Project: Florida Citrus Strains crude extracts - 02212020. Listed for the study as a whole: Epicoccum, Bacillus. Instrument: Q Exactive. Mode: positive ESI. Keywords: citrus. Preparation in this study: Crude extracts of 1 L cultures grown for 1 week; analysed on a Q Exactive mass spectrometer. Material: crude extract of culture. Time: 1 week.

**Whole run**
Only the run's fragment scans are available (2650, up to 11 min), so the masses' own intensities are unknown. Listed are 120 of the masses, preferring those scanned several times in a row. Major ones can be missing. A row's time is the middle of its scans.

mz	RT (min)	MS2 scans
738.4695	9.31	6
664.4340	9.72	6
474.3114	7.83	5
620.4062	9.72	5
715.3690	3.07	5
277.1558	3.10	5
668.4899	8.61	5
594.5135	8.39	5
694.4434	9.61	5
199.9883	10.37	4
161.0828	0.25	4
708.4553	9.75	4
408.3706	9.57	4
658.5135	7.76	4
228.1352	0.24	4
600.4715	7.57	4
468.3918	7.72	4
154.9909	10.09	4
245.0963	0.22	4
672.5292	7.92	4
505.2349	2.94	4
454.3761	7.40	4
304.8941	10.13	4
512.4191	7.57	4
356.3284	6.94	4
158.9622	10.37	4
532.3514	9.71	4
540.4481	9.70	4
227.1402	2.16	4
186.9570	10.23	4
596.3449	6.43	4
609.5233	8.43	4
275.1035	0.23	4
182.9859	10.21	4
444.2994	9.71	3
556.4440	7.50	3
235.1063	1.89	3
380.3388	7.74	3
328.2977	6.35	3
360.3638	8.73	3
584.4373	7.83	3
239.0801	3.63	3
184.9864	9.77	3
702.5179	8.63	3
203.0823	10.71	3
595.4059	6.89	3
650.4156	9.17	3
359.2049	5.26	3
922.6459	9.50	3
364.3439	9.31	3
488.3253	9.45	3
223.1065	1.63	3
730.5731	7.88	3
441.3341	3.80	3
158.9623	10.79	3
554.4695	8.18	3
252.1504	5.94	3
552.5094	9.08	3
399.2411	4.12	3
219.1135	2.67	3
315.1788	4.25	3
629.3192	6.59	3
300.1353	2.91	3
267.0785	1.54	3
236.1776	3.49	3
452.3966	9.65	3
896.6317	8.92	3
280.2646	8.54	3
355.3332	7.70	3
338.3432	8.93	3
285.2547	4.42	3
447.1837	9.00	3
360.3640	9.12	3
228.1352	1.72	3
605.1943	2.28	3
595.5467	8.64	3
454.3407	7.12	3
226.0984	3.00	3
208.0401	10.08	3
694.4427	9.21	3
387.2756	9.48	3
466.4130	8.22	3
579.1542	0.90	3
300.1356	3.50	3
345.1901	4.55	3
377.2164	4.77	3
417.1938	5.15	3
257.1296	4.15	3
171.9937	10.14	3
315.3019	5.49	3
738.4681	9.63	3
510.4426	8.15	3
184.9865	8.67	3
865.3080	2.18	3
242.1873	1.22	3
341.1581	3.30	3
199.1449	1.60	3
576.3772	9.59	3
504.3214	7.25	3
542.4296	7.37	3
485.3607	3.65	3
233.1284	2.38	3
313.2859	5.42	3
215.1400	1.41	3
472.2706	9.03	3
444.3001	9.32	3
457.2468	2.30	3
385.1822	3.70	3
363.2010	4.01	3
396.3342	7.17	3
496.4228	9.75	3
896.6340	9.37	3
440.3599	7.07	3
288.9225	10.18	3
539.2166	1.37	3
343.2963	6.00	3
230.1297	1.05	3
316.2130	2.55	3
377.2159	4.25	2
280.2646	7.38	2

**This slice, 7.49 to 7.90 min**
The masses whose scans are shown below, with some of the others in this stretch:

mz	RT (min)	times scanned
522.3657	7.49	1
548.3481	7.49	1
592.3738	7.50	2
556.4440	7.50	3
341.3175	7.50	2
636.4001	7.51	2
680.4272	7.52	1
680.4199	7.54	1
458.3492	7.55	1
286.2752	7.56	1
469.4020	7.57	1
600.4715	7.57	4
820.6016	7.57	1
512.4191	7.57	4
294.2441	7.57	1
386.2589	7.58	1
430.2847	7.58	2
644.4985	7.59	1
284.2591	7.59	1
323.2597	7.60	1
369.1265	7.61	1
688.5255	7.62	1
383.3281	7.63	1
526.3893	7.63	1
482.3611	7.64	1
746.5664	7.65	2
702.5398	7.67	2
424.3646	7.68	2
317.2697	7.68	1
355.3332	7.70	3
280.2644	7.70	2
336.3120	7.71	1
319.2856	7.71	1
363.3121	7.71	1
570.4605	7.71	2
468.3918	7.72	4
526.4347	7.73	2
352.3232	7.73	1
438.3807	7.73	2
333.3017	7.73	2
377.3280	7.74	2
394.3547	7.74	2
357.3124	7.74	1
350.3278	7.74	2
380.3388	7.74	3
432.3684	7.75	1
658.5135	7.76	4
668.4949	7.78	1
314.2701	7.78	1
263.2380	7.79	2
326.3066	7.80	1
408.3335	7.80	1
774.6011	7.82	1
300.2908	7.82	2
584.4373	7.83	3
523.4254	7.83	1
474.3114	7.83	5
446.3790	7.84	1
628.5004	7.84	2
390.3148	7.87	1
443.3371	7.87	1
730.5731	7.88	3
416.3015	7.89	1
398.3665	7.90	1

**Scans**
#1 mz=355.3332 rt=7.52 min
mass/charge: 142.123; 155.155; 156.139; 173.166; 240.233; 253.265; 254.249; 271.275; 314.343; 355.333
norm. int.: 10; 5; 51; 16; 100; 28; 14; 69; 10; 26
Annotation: Likely formula C21H42N2O2 ([M+H]+, ion C21H43N2O2+).
Fragment ions:
- 142.123 C8H16NO+
- 155.155 C9H19N2+
- 156.139 C9H18NO+
- 173.166 C9H21N2O+
- 240.233 C15H30NO+
- 253.265 C16H33N2+
- 254.249 C16H32NO+
- 271.275 C16H35N2O+
- 355.333 C21H43N2O2+ precursor

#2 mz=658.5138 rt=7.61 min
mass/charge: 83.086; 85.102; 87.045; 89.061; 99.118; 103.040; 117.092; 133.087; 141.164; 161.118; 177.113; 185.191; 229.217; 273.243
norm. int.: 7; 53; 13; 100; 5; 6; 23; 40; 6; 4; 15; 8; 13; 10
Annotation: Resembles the [M+NH4]+ spectrum of Polidocanol (CCCCCCCCCCCCOCCOCCOCCOCCOCCOCCOCCOCCOCCO, m/z 600.4681); the precursor differs by +C3H6O. That gives C33H68O11 ([M+NH4]+). The formula is firmer than the structure.
Fragment ions:
- 83.086 C6H11+
- 85.102 C6H13+
- 87.045 C4H7O2+
- 89.061 C4H9O2+
- 99.118 C7H15+
- 117.092 C6H13O2+
- 133.087 C6H13O3+
- 161.118 C8H17O3+
- 177.113 C8H17O4+
- 185.191 C12H25O+

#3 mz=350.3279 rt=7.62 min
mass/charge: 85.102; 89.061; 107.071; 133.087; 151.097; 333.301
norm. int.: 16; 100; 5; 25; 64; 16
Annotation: Likely formula C19H40O4 ([M+NH4]+, ion C19H44NO4+). Class: Organooxygen compounds.
Fragment ions:
- 85.102 C6H13+
- 107.071 C4H11O3+
- 151.097 C6H15O4+
- 333.301 C19H41O4+

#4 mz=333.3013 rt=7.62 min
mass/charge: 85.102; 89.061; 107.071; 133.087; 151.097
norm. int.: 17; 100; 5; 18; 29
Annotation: Appears at about the same time as scan 3, and together they fit one molecule, C19H40O4, as [M+NH4]+ there and [M+H]+ here. That would make the ion C19H41O4+.
Fragment ions:
- 85.102 C6H13+
- 107.071 C4H11O3+
- 151.097 C6H15O4+

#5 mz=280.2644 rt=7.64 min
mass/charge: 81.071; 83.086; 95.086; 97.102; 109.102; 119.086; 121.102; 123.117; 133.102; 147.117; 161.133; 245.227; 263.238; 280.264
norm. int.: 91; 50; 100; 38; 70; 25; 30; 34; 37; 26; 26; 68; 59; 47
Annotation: Composition C18H34NO+; not identified further. Class: Fatty Acyls.
Fragment ions:
- 81.071 C6H9+
- 83.086 C6H11+
- 95.086 C7H11+
- 97.102 C7H13+
- 109.102 C8H13+
- 119.086 C9H11+
- 121.102 C9H13+
- 123.117 C9H15+
- 133.102 C10H13+
- 147.117 C11H15+
- 245.227 C18H29+
- 263.238 C18H31O+
- 280.264 C18H34NO+ precursor

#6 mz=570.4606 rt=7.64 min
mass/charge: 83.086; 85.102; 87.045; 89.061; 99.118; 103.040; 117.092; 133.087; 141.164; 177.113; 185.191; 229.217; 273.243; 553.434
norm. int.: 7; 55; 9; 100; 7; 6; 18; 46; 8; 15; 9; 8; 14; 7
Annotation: Likely formula C29H60O9 ([M+NH4]+, ion C29H64NO9+). Class: Organooxygen compounds.
Fragment ions:
- 83.086 C6H11+
- 85.102 C6H13+
- 87.045 C4H7O2+
- 89.061 C4H9O2+
- 99.118 C7H15+
- 103.040 C4H7O3+
- 117.092 C6H13O2+
- 133.087 C6H13O3+
- 141.164 C10H21+
- 177.113 C8H17O4+
- 185.191 C12H25O+
- 229.217 C14H29O2+
- 273.243 C16H33O3+
- 553.434 C29H61O9+

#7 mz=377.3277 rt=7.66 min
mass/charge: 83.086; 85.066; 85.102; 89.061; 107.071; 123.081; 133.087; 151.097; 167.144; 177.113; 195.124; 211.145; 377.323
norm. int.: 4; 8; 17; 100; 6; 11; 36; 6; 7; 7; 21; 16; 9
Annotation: [M+H]+ of C21H44O5; a weak lead is 2-[2-[2-(2-tridecoxyethoxy)ethoxy]ethoxy]ethanol, CCCCCCCCCCCCCOCCOCCOCCOCCO or something close to it. Class: Organooxygen compounds.
Fragment ions:
- 83.086 C6H11+
- 85.066 C5H9O+
- 85.102 C6H13+
- 107.071 C4H11O3+
- 123.081 C8H11O+
- 151.097 C6H15O4+
- 167.144 C11H19O+
- 195.124 C8H19O5+

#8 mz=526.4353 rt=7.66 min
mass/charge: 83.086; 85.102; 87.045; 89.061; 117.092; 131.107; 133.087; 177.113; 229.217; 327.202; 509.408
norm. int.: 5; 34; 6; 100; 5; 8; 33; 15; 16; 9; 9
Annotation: Likely formula C27H56O8 ([M+NH4]+, ion C27H60NO8+).
Fragment ions:
- 83.086 C6H11+
- 85.102 C6H13+
- 87.045 C4H7O2+
- 117.092 C6H13O2+
- 131.107 C7H15O2+
- 229.217 C14H29O2+
- 327.202 C14H31O8+
- 509.408 C27H57O8+
Chance of each structure for C27H56O8 [M+NH4]+:
- CCCCCCCCCCCCCOCCOCCOCCOCCOCCOCCOCCO: 19%
- CCCCCCCCCCCC(C)OCCOCCOCCOCCOCCOCCOCCO (in silico): 10%
- none of these: 71%

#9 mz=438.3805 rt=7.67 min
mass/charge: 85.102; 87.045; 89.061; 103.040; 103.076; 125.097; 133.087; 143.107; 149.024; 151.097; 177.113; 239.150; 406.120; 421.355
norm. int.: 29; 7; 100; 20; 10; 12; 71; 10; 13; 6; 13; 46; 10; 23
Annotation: Likely formula C23H48O6 ([M+NH4]+, ion C23H52NO6+). Class: Organooxygen compounds.
Fragment ions:
- 85.102 C6H13+
- 87.045 C4H7O2+
- 103.040 C4H7O3+
- 103.076 C5H11O2+
- 125.097 C8H13O+
- 143.107 C8H15O2+
- 151.097 C6H15O4+
- 239.150 C10H23O6+
- 421.355 C23H49O6+

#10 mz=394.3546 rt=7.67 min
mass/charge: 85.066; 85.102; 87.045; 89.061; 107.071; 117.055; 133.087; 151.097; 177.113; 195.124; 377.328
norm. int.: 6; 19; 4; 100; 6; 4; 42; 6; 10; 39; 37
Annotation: Appears at about the same time as scan 7, and together they fit one molecule, C21H44O5, as [M+H]+ there and [M+NH4]+ here. The ion is then C21H48NO5+.
Fragment ions:
- 85.066 C5H9O+
- 85.102 C6H13+
- 87.045 C4H7O2+
- 107.071 C4H11O3+
- 117.055 C5H9O3+
- 151.097 C6H15O4+
- 195.124 C8H19O5+
- 377.328 C21H45O5+
Chance of each structure for C21H44O5 [M+NH4]+:
- 2-[2-[2-(2-tridecoxyethoxy)ethoxy]ethoxy]ethanol, CCCCCCCCCCCCCOCCOCCOCCOCCO: 39%
- 2-[2-[2-[2-(11-methyldodecoxy)ethoxy]ethoxy]ethoxy]ethanol, CC(C)CCCCCCCCCCOCCOCCOCCOCCO: 11%
- CCCCCCCCCC(C)CCOCCOCCOCCOCCO (in silico): 3%
- none of these: 47%

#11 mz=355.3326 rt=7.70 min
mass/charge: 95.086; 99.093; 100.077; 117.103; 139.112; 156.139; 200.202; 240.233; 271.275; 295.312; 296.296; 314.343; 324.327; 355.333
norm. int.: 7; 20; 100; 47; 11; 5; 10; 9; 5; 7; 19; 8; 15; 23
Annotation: Likely formula C21H42N2O2 ([M+H]+, ion C21H43N2O2+).
Fragment ions:
- 95.086 C7H11+
- 99.093 C5H11N2+
- 100.077 C5H10NO+
- 117.103 C5H13N2O+
- 139.112 C9H15O+
- 156.139 C9H18NO+
- 200.202 C12H26NO+
- 240.233 C15H30NO+
- 271.275 C16H35N2O+
- 295.312 C19H39N2+
- 296.296 C19H38NO+
- 355.333 C21H43N2O2+ precursor
Chance of each structure for C21H42N2O2 [M+H]+:
- CCCCCCCCCCCCCCCC(=O)NCCCNC(C)=O (in silico): 11%
- none of these: 89%

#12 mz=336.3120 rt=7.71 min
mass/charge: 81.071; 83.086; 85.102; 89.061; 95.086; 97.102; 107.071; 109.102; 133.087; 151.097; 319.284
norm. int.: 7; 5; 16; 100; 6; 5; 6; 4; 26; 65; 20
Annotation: [M+NH4]+ of C18H38O4; probably Triethylene Glycol Monododecyl Ether, CCCCCCCCCCCCOCCOCCOCCO or a near isomer. Class: Organooxygen compounds.
Fragment ions:
- 81.071 C6H9+
- 83.086 C6H11+
- 85.102 C6H13+
- 95.086 C7H11+
- 97.102 C7H13+
- 107.071 C4H11O3+
- 109.102 C8H13+
- 151.097 C6H15O4+

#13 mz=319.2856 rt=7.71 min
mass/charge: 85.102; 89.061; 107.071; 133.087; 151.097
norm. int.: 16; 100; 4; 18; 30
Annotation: Comes out with scan 12, and together they fit one molecule, C18H38O4, as [M+NH4]+ there and [M+H]+ here. Tentative: Triethylene Glycol Monododecyl Ether (C18H38O4, [M+H]+), CCCCCCCCCCCCOCCOCCOCCO, or a close isomer. The spectrum does not place double bonds or branches.
Fragment ions:
- 85.102 C6H13+
- 107.071 C4H11O3+
- 151.097 C6H15O4+

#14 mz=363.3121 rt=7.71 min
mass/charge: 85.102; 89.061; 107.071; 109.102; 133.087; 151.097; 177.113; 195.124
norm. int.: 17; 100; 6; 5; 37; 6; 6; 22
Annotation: [M+H]+ of C20H42O5; a weak lead is 3,6,9,12-Tetraoxatetracosan-1-ol, CCCCCCCCCCCCOCCOCCOCCOCCO or something close to it. Class: Organooxygen compounds.
Fragment ions:
- 85.102 C6H13+
- 107.071 C4H11O3+
- 109.102 C8H13+
- 151.097 C6H15O4+
- 195.124 C8H19O5+
Chance of each structure for C20H42O5 [M+H]+:
- 3,6,9,12-Tetraoxatetracosan-1-ol, CCCCCCCCCCCCOCCOCCOCCOCCO: 15%
- 2-[2-[2-[2-(3-methylundecoxy)ethoxy]ethoxy]ethoxy]ethanol, CCCCCCCCC(C)CCOCCOCCOCCOCCO: 3%
- none of these: 82%

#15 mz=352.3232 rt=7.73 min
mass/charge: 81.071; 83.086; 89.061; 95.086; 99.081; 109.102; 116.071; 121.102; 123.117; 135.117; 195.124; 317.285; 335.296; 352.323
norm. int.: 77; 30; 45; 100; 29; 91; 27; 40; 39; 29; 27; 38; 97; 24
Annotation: Composition C22H42NO2+; not identified further.
Fragment ions:
- 81.071 C6H9+
- 83.086 C6H11+
- 95.086 C7H11+
- 99.081 C6H11O+
- 109.102 C8H13+
- 121.102 C9H13+
- 123.117 C9H15+
- 135.117 C10H15+
- 317.285 C22H37O+
- 335.296 C22H39O2+
- 352.323 C22H42NO2+ precursor

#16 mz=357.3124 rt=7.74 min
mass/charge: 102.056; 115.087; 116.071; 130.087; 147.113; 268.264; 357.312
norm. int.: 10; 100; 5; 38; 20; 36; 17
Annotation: Likely formula C20H40N2O3 ([M+H]+, ion C20H41N2O3+). Class: Carboxylic acids and derivatives.
Fragment ions:
- 102.056 C4H8NO2+
- 115.087 C5H11N2O+
- 116.071 C5H10NO2+
- 130.087 C6H12NO2+
- 147.113 C6H15N2O2+
- 268.264 C17H34NO+
- 357.312 C20H41N2O3+ precursor
Chance of each structure for C20H40N2O3 [M+H]+:
- N6-myristoyl lysine, CCCCCCCCCCCCCC(=O)NCCCCC(N)C(=O)O: 24%
- 2,5-diaminopentanoic acid pentadecanoic acid, CCCCCCCCCCCCCCC(=O)NC(CCCN)C(=O)O: 13%
- Lys-C14:0, CCCCCCCCCCCCCC(=O)NC(CCCCN)C(=O)O: 13%
- none of these: 50%

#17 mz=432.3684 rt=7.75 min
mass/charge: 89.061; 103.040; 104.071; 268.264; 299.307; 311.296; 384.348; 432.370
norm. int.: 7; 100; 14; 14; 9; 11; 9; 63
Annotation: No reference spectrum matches. Ranked ion formulas (unconfirmed): C24H50NO5+ 0.44. Small ions: 104.071 C4H10NO2+, 103.040 C4H7O3+, 89.061 C4H9O2+.

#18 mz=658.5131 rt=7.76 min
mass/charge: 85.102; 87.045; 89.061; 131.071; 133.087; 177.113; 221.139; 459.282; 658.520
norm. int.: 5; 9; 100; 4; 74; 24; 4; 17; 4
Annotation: Likely formula C33H68O11 ([M+NH4]+, ion C33H72NO11+).
Fragment ions:
- 85.102 C6H13+
- 87.045 C4H7O2+
- 89.061 C4H9O2+
- 131.071 C6H11O3+
- 133.087 C6H13O3+
- 177.113 C8H17O4+
- 221.139 C10H21O5+
- 459.282 C20H43O11+
- 658.520 C33H72NO11+ precursor
Chance of each structure for C33H68O11 [M+NH4]+:
- C13-Alcohol-10-ethoxylate, CCCCCCCCCCCCCOCCOCCOCCOCCOCCOCCOCCOCCOCCOCCO: 23%
- CCCCCCCCCCCC(C)OCCOCCOCCOCCOCCOCCOCCOCCOCCOCCO: 20%
- CC(C)CCCCCCCCCCOCCOCCOCCOCCOCCOCCOCCOCCOCCOCCO: 5%
- none of these: 52%

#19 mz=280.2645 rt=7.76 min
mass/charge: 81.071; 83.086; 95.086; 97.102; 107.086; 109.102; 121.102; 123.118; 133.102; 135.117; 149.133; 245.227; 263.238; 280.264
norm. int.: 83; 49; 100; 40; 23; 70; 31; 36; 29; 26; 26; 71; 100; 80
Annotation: Composition C18H34NO+; not identified further. Class: Fatty Acyls.
Fragment ions:
- 81.071 C6H9+
- 83.086 C6H11+
- 95.086 C7H11+
- 97.102 C7H13+
- 107.086 C8H11+
- 109.102 C8H13+
- 121.102 C9H13+
- 123.118 C9H15+
- 133.102 C10H13+
- 135.117 C10H15+
- 149.133 C11H17+
- 245.227 C18H29+
- 263.238 C18H31O+
- 280.264 C18H34NO+ precursor

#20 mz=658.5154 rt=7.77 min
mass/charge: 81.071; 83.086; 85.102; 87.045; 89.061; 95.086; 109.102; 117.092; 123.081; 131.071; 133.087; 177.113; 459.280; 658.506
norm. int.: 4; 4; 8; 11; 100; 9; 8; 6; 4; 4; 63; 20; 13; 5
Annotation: [M+NH4]+ of C33H68O11; a weak lead is C13-Alcohol-10-ethoxylate, CCCCCCCCCCCCCOCCOCCOCCOCCOCCOCCOCCOCCOCCOCCO or something close to it. Class: Organooxygen compounds. This scan alone may not settle the call.
Fragment ions:
- 81.071 C6H9+
- 83.086 C6H11+
- 85.102 C6H13+
- 87.045 C4H7O2+
- 89.061 C4H9O2+
- 95.086 C7H11+
- 109.102 C8H13+
- 117.092 C6H13O2+
- 123.081 C8H11O+
- 131.071 C6H11O3+
- 133.087 C6H13O3+
- 177.113 C8H17O4+
- 658.506 C33H72NO11+ precursor
Chance of each structure for C33H68O11 [M+NH4]+:
- C13-Alcohol-10-ethoxylate, CCCCCCCCCCCCCOCCOCCOCCOCCOCCOCCOCCOCCOCCOCCO: 33%
- CC(C)CCCCCCCCCCOCCOCCOCCOCCOCCOCCOCCOCCOCCOCCO: 4%
- none of these: 63%

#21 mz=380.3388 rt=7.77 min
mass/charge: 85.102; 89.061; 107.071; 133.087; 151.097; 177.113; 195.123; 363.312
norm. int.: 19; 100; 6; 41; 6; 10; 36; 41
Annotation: Comes out with scan 14, and the two masses fit one molecule, C20H42O5, as [M+H]+ there and [M+NH4]+ here. [M+NH4]+ of C20H42O5; probably 3,6,9,12-Tetraoxatetracosan-1-ol, CCCCCCCCCCCCOCCOCCOCCOCCO or a near isomer. Class: Organooxygen compounds.
Fragment ions:
- 85.102 C6H13+
- 107.071 C4H11O3+
- 151.097 C6H15O4+
- 195.123 C8H19O5+
- 363.312 C20H43O5+

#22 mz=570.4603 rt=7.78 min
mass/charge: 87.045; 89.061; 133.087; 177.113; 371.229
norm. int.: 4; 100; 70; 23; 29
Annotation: Likely formula C29H60O9 ([M+NH4]+, ion C29H64NO9+). Class: Organooxygen compounds.
Fragment ions:
- 87.045 C4H7O2+
- 89.061 C4H9O2+
- 133.087 C6H13O3+
- 177.113 C8H17O4+
- 371.229 C16H35O9+
Chance of each structure for C29H60O9 [M+NH4]+:
- CCCCCCCCCCCC(C)OCCOCCOCCOCCOCCOCCOCCOCCO: 26%
- CCCCCCCCCCCCCOCCOCCOCCOCCOCCOCCOCCOCCO: 14%
- CCCCCCCCCCC(CC)OCCOCCOCCOCCOCCOCCOCCOCCO (in silico): 4%
- CCCCCCC(CCCCCC)OCCOCCOCCOCCOCCOCCOCCOCCO (in silico): 3%
- none of these: 53%

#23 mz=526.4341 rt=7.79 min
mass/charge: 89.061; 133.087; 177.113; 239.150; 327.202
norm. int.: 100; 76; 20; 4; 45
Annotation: Likely formula C27H56O8 ([M+NH4]+, ion C27H60NO8+). Class: Organooxygen compounds.
Fragment ions:
- 239.150 C10H23O6+
- 327.202 C14H31O8+
Chance of each structure for C27H56O8 [M+NH4]+:
- CCCCCCCCCCCCCOCCOCCOCCOCCOCCOCCOCCO: 19%
- CCCCCCCCCCCC(C)OCCOCCOCCOCCOCCOCCOCCO (in silico): 10%
- none of these: 71%

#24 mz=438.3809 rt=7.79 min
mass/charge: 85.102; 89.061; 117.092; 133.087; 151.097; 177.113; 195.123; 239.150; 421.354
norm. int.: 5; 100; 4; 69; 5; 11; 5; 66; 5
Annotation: Likely formula C23H48O6 ([M+NH4]+, ion C23H52NO6+).
Fragment ions:
- 85.102 C6H13+
- 117.092 C6H13O2+
- 151.097 C6H15O4+
- 195.123 C8H19O5+
- 239.150 C10H23O6+
- 421.354 C23H49O6+
Chance of each structure for C23H48O6 [M+NH4]+:
- 2-[2-[2-[2-(2-tridecoxyethoxy)ethoxy]ethoxy]ethoxy]ethanol, CCCCCCCCCCCCCOCCOCCOCCOCCOCCO: 22%
- CCCCCCCCCCCC(C)OCCOCCOCCOCCOCCO (in silico): 5%
- none of these: 73%

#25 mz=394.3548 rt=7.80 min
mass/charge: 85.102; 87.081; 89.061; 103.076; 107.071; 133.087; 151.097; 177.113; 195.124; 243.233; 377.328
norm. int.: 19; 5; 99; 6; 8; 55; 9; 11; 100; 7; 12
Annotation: Appears at about the same time as scan 7, and together they fit one molecule, C21H44O5, as [M+H]+ there and [M+NH4]+ here. So this ion is probably C21H48NO5+.
Fragment ions:
- 85.102 C6H13+
- 87.081 C5H11O+
- 103.076 C5H11O2+
- 107.071 C4H11O3+
- 151.097 C6H15O4+
- 195.124 C8H19O5+
- 377.328 C21H45O5+
Chance of each structure for C21H44O5 [M+NH4]+:
- 2-[2-[2-(2-tridecoxyethoxy)ethoxy]ethoxy]ethanol, CCCCCCCCCCCCCOCCOCCOCCOCCO: 13%
- 2-[2-[2-(2-tridecan-7-yloxyethoxy)ethoxy]ethoxy]ethanol, CCCCCCC(CCCCCC)OCCOCCOCCOCCO: 6%
- CCCCCCCCCCCC(C)OCCOCCOCCOCCO (in silico): 4%
- none of these: 77%

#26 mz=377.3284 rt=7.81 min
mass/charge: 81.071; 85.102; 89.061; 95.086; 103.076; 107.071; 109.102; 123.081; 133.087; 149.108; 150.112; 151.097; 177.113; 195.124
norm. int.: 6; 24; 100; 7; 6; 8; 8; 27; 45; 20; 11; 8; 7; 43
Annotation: [M+H]+ of C21H44O5; a weak lead is 2-[2-[2-(2-tridecoxyethoxy)ethoxy]ethoxy]ethanol, CCCCCCCCCCCCCOCCOCCOCCOCCO or something close to it. Class: Organooxygen compounds.
Fragment ions:
- 81.071 C6H9+
- 85.102 C6H13+
- 95.086 C7H11+
- 103.076 C5H11O2+
- 107.071 C4H11O3+
- 109.102 C8H13+
- 123.081 C8H11O+
- 151.097 C6H15O4+
- 195.124 C8H19O5+

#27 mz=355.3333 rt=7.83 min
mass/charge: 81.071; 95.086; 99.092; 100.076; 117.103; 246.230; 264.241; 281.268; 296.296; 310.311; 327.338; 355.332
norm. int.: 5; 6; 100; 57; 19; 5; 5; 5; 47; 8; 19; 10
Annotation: Likely formula C21H42N2O2 ([M+H]+, ion C21H43N2O2+).
Fragment ions:
- 81.071 C6H9+
- 95.086 C7H11+
- 99.092 C5H11N2+
- 100.076 C5H10NO+
- 117.103 C5H13N2O+
- 296.296 C19H38NO+
- 310.311 C20H40NO+
- 327.338 C20H43N2O+
- 355.332 C21H43N2O2+ precursor

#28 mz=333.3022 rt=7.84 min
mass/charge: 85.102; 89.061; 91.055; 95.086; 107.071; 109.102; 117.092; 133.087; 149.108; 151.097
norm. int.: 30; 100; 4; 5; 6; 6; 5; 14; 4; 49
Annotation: This mass peaks at the same time as that of scan 3, and together they fit one molecule, C19H40O4, as [M+NH4]+ there and [M+H]+ here. That would make the ion C19H41O4+.
Fragment ions:
- 85.102 C6H13+
- 91.055 C7H7+
- 95.086 C7H11+
- 107.071 C4H11O3+
- 109.102 C8H13+
- 117.092 C6H13O2+
- 151.097 C6H15O4+

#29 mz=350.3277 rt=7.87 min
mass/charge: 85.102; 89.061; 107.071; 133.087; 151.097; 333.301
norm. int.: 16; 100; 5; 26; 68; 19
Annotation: [M+NH4]+ of C19H40O4; a weak lead is 2-[2-(2-tridecoxyethoxy)ethoxy]ethanol, CCCCCCCCCCCCCOCCOCCOCCO or something close to it. Class: Organooxygen compounds.
Fragment ions:
- 85.102 C6H13+
- 107.071 C4H11O3+
- 151.097 C6H15O4+
- 333.301 C19H41O4+

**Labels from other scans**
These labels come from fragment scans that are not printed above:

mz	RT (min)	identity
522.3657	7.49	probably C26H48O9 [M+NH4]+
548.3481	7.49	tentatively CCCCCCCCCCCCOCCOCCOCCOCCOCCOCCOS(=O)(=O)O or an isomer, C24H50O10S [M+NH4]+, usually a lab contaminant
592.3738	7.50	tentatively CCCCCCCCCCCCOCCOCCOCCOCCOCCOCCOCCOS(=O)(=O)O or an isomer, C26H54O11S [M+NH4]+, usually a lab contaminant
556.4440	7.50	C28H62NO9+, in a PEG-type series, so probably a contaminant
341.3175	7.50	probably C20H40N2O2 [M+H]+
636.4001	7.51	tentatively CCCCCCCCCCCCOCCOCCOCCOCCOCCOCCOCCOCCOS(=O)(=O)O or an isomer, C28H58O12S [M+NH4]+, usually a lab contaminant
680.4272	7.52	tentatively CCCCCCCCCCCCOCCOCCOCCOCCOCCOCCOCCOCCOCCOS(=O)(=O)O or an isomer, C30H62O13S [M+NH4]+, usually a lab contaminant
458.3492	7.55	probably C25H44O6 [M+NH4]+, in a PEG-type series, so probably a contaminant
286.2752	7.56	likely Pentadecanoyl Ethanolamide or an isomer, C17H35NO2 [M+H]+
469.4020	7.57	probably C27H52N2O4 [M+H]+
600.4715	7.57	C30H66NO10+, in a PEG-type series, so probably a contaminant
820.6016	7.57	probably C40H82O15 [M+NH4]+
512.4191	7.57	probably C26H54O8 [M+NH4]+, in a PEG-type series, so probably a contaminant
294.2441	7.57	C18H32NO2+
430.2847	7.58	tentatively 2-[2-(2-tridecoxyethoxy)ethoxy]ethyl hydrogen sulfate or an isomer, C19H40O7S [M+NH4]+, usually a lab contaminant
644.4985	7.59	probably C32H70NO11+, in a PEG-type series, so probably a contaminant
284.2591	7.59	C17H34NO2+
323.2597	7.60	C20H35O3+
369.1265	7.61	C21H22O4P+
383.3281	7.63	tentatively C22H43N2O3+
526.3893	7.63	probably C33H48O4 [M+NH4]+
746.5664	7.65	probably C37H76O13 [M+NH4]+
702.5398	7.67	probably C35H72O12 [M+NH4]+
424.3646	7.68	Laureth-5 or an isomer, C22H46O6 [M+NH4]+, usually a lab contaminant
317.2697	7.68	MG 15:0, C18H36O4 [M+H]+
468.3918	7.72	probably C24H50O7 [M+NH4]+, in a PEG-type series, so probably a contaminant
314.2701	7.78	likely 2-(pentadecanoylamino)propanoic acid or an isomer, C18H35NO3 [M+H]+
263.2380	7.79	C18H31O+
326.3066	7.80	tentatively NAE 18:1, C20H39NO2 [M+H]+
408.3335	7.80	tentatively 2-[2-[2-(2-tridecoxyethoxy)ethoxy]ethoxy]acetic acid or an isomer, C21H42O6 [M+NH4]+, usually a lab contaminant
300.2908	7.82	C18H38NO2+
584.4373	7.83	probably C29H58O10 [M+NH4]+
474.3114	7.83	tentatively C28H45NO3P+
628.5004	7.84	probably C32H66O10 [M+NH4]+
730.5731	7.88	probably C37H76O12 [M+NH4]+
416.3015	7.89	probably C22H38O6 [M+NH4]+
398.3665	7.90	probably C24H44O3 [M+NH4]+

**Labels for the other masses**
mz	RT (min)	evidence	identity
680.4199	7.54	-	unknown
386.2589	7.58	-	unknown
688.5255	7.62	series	likely an ethoxylated polymer, one of a series 44.026 Da apart in neutral mass
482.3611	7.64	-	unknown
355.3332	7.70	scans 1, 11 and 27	probably C21H42N2O2 [M+H]+
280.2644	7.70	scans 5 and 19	C18H34NO+
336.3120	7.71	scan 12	likely Triethylene Glycol Monododecyl Ether or an isomer, C18H38O4 [M+NH4]+, usually a lab contaminant
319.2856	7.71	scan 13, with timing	probably [M+H]+ of the molecule that gives 336.3120 (likely Triethylene Glycol Monododecyl Ether or an isomer), usually a lab contaminant
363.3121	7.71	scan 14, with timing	probably [M+H]+ of the molecule that gives 380.3388 (likely 3,6,9,12-Tetraoxatetracosan-1-ol or an isomer), usually a lab contaminant
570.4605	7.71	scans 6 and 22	probably C29H60O9 [M+NH4]+
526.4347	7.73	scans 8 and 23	probably C27H56O8 [M+NH4]+
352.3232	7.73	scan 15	C22H42NO2+
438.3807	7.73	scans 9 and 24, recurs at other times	probably C23H48O6 [M+NH4]+ (perhaps background, or a peak's tail)
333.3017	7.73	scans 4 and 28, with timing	probably [M+H]+ of the molecule that gives 350.3278 (tentatively 2-[2-(2-tridecoxyethoxy)ethoxy]ethanol or an isomer), usually a lab contaminant
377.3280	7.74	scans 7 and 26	tentatively 2-[2-[2-(2-tridecoxyethoxy)ethoxy]ethoxy]ethanol or an isomer, C21H44O5 [M+H]+, usually a lab contaminant
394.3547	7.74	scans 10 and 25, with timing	probably [M+NH4]+ of the molecule that gives 377.3280 (C21H44O5), usually a lab contaminant
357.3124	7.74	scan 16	probably C20H40N2O3 [M+H]+
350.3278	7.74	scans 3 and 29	tentatively 2-[2-(2-tridecoxyethoxy)ethoxy]ethanol or an isomer, C19H40O4 [M+NH4]+, usually a lab contaminant
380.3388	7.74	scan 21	likely 3,6,9,12-Tetraoxatetracosan-1-ol or an isomer, C20H42O5 [M+NH4]+, usually a lab contaminant
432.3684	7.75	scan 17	unknown
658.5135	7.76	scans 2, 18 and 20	tentatively C13-Alcohol-10-ethoxylate or an isomer, C33H68O11 [M+NH4]+, usually a lab contaminant
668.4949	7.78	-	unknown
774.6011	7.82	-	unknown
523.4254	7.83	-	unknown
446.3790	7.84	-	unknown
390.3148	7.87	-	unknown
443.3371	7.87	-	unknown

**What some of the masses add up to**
- At 7.71 min, 2 masses probably come from one molecule, likely Triethylene Glycol Monododecyl Ether or an isomer (C18H38O4), usually a lab contaminant: 336.3120 [M+NH4]+ and 319.2856 [M+H]+.
- At 7.74 min, 2 masses probably come from one molecule, tentatively 2-[2-[2-(2-tridecoxyethoxy)ethoxy]ethoxy]ethanol or an isomer (C21H44O5), usually a lab contaminant: 377.3280 [M+H]+ and 394.3547 [M+NH4]+.
- At 7.74 min, 2 masses probably come from one molecule, tentatively 2-[2-(2-tridecoxyethoxy)ethoxy]ethanol or an isomer (C19H40O4), usually a lab contaminant: 350.3278 [M+NH4]+ and 333.3017 [M+H]+.
- At 7.74 min, 2 masses probably come from one molecule, likely 3,6,9,12-Tetraoxatetracosan-1-ol or an isomer (C20H42O5), usually a lab contaminant: 380.3388 [M+NH4]+ and 363.3121 [M+H]+.